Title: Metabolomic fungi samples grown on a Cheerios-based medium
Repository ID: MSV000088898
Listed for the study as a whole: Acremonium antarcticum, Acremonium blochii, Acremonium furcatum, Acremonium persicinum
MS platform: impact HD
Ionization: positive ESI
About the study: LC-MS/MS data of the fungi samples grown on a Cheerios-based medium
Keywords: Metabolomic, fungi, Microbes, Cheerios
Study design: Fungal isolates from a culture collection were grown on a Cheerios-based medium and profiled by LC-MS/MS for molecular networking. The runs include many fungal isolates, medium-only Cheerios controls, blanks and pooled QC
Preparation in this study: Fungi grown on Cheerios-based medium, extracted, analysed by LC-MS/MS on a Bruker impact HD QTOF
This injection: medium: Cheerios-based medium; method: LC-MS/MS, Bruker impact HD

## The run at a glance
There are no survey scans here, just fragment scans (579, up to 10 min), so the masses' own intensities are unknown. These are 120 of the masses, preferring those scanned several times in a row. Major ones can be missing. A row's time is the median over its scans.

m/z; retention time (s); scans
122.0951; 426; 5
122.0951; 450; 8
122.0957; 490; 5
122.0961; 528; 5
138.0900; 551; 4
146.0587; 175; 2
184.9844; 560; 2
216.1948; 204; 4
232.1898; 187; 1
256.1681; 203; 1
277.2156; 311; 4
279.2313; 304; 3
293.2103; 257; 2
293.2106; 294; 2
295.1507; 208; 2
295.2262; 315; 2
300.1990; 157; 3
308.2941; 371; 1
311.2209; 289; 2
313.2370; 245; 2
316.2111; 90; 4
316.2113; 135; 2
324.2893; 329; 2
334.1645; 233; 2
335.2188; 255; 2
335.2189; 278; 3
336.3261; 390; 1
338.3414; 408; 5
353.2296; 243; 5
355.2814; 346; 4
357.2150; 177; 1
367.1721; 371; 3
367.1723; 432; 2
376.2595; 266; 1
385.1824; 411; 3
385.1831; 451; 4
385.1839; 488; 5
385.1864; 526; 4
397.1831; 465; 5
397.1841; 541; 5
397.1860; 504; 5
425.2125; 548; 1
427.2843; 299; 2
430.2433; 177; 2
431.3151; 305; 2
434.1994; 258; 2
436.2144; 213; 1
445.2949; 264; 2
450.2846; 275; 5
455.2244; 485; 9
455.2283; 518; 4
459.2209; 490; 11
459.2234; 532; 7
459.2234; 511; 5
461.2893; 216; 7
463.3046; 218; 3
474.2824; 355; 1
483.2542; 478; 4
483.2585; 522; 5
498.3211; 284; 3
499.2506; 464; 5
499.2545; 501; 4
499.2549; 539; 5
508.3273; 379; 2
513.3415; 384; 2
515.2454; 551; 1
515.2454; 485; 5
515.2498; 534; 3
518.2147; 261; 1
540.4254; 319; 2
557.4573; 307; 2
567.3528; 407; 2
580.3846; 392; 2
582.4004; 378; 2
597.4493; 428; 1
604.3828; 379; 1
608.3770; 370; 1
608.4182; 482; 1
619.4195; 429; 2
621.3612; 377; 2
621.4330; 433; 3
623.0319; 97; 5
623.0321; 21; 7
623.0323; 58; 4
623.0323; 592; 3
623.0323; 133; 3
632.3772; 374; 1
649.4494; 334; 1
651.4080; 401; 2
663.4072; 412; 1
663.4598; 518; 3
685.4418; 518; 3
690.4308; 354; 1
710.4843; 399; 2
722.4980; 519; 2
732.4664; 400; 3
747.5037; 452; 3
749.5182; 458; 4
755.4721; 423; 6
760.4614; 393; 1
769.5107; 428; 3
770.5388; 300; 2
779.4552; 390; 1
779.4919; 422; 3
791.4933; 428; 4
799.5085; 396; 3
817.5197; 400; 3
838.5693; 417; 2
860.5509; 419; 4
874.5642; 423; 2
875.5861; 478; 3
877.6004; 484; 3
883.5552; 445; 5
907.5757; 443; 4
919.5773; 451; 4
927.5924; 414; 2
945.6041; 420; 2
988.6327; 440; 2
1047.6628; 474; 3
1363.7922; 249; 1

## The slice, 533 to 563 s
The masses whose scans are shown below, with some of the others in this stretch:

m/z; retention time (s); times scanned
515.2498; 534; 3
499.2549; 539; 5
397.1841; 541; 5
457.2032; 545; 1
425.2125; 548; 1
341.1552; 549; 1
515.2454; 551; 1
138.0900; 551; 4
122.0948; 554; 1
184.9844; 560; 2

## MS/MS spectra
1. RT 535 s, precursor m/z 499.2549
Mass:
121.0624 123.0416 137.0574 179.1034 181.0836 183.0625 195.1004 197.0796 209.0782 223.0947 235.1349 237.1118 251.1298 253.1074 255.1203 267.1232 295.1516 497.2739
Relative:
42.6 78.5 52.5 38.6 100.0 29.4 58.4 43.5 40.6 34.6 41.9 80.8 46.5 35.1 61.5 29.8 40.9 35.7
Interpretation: No confident formula. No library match.

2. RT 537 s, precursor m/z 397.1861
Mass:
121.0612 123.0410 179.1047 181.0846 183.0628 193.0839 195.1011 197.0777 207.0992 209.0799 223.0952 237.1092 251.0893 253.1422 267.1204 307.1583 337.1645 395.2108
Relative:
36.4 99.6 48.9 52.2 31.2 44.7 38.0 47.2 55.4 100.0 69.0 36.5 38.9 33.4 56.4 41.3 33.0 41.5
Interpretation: Tentative composition C20H29O8+. A better scan would help confirm this. Confidence 0.81.

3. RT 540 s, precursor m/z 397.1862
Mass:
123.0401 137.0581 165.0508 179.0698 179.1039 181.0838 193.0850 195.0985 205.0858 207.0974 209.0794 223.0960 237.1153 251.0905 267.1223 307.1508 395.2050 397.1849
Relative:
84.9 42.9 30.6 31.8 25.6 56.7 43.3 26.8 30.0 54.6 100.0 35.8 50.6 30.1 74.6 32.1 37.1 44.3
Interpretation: Tentative composition C20H29O8+. A better scan would help confirm this.

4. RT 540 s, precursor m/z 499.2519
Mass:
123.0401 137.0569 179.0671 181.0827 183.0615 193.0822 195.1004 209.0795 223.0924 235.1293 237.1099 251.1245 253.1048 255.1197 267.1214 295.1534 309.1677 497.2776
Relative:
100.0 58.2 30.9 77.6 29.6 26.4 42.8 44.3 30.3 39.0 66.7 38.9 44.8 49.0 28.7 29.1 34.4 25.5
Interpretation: Tentative composition C23H40NaO10+. A better scan would help confirm this. Confidence 0.59.

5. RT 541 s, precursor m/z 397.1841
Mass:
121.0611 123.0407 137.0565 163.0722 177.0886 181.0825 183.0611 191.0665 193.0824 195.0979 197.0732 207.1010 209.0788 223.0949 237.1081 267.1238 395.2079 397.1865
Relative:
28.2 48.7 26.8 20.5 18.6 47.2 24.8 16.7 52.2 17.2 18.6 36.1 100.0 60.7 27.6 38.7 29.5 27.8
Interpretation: Tentative composition C20H29O8+. A better scan would help confirm this. Some main peaks are unassigned, so the spectrum may be mixed.

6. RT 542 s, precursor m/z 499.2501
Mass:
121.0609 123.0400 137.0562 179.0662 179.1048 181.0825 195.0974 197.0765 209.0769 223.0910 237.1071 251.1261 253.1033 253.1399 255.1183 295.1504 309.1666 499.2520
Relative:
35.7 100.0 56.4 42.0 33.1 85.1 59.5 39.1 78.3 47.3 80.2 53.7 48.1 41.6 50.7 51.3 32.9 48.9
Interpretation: Tentative composition C23H40NaO10+. A better scan would help confirm this. Confidence 0.65.

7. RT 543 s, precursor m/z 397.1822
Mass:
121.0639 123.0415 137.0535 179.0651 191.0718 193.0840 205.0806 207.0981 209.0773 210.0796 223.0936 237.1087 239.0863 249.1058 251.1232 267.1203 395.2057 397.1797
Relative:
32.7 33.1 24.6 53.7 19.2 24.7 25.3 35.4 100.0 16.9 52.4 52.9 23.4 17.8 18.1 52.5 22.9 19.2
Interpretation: Neutral losses: C6H10O4 to 251.1232. Ion C18H30NaO8+, likely [M+Na]+ of C18H30O8; structure open. A better scan would help confirm this. Confidence 0.74.

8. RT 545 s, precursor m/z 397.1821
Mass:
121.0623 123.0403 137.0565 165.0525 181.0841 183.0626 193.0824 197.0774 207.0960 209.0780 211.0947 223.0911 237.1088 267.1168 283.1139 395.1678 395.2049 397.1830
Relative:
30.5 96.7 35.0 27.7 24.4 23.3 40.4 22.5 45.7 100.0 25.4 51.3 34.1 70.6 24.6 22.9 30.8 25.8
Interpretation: Ion C18H30NaO8+, likely [M+Na]+ of C18H30O8; structure open. A better scan would help confirm this. Confidence 0.76.

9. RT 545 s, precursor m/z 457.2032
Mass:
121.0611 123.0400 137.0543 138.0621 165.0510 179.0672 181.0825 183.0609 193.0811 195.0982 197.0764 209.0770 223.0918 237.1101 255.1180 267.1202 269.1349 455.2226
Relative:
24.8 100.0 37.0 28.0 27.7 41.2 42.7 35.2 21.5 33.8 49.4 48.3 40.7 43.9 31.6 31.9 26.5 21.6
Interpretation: Ion C20H34NaO10+, likely [M+Na]+ of C20H34O10; structure open. A better scan would help confirm this. Confidence 0.79.

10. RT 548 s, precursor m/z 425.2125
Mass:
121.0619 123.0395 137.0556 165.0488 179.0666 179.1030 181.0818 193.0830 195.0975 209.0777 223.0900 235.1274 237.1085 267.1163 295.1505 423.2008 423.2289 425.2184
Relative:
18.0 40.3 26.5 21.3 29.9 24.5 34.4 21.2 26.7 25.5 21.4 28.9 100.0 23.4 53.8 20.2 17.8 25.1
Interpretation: Assigned ions: 235.1274 C12H20NaO3+, 195.0975 C9H16NaO3+, 181.0818 C8H14NaO3+, 179.1030 C9H16NaO2+, 179.0666 C8H12NaO3+, 137.0556 C6H10NaO2+. Ion C20H34NaO8+, likely [M+Na]+ of C20H34O8; structure open. Confidence 0.89.

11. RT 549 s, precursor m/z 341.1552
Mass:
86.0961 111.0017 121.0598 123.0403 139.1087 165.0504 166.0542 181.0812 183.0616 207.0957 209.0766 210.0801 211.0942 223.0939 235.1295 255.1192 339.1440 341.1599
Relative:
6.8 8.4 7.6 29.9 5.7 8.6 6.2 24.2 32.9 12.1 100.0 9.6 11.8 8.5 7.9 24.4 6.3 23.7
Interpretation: Tentative composition C15H26NaO7+. The call may need more than this one scan. Confidence 0.58.

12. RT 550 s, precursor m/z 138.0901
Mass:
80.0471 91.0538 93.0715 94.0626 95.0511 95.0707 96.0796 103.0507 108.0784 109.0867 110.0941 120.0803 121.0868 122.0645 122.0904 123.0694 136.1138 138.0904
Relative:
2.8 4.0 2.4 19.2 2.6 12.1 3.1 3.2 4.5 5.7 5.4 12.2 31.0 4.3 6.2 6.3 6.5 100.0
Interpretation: Neutral losses: CO to 110.0941, CH2O to 108.0784. By mass alone: 120.0803 C8H10N+, 96.0796 C6H10N+, 91.0538 C7H7+. Commonly read as 120.0803 (phenylalanine immonium), though other structures fit. No confident formula. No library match.

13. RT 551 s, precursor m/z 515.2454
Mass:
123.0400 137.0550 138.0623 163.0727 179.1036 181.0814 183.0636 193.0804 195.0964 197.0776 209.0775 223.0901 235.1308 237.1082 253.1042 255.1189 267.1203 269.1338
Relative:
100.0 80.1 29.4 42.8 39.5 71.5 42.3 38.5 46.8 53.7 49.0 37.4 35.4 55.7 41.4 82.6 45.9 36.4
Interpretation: Tentative composition C21H35N6O9+. The call may need more than this one scan. Confidence 0.72.

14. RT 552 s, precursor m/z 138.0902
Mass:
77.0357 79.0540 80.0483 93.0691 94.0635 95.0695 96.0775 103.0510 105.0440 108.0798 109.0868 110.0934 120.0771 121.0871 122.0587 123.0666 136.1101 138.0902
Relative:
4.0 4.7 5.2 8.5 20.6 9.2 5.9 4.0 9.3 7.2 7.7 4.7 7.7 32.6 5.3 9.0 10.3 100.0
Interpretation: Neutral losses: CO to 110.0934, CH2O to 108.0798, CH3NO to 93.0691. Assigned ions: 108.0798 C7H10N+, 94.0635 C6H8N+, 93.0691 C7H9+. Ion C8H12NO+, likely [M+H]+ of C8H11NO; structure open. Confidence 0.90.

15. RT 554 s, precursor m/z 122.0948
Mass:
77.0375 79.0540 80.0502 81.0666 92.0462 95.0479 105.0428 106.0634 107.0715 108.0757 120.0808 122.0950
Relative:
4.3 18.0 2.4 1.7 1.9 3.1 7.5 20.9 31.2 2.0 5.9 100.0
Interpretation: Neutral losses: C2H7N to 77.0375. Fragments: 106.0634 C7H8N+, 79.0540 C6H7+, 77.0375 C6H5+. Ion C8H12N+, likely [M+H]+ of C8H11N; structure open. Confidence 0.89.
Possible structures for C8H11N [M+H]+ (probability): 2,4,6-Trimethylpyridine, Cc1cc(C)nc(C)c1 (0.21); 3,5-Xylidine, Cc1cc(C)cc(N)c1 (0.04); 2,3-Xylidine, Cc1cccc(N)c1C (0.03); 2,4-Dimethylaniline, Cc1ccc(N)c(C)c1 (0.03); not listed (0.69)

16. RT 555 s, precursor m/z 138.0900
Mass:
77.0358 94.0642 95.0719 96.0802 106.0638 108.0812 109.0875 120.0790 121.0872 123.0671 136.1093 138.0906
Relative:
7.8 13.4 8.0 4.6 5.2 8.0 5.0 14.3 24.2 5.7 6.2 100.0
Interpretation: Neutral losses: H2O to 120.0790, CH4O to 106.0638. Peaks explained: 120.0790 C8H10N+, 106.0638 C7H8N+, 96.0802 C6H10N+, 94.0642 C6H8N+. Ion C8H12NO+, likely [M+H]+ of C8H11NO; structure open. Confidence 0.89.

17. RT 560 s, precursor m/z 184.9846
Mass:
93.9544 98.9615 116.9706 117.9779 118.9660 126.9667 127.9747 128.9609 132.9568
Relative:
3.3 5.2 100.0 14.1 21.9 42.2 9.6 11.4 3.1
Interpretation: Likely inorganic or metal-containing ion. Confidence 0.80.

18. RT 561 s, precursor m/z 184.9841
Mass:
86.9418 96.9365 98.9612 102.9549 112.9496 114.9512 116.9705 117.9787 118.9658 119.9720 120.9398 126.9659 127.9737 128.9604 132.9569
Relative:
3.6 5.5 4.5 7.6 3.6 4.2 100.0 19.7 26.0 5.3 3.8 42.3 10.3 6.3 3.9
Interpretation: Likely inorganic or metal-containing ion. Confidence 0.80.

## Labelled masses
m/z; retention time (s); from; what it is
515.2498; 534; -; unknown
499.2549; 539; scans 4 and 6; tentatively C23H40NaO10+
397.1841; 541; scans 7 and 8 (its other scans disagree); probably C18H30O8 [M+Na]+
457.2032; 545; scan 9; probably C20H34O10 [M+Na]+
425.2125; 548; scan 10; probably C20H34O8 [M+Na]+
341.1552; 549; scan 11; tentatively C15H26NaO7+
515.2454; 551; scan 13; tentatively C21H35N6O9+
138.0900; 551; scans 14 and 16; probably C8H11NO [M+H]+
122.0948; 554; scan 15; probably C8H11N [M+H]+
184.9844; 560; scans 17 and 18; probably an inorganic or metal-containing ion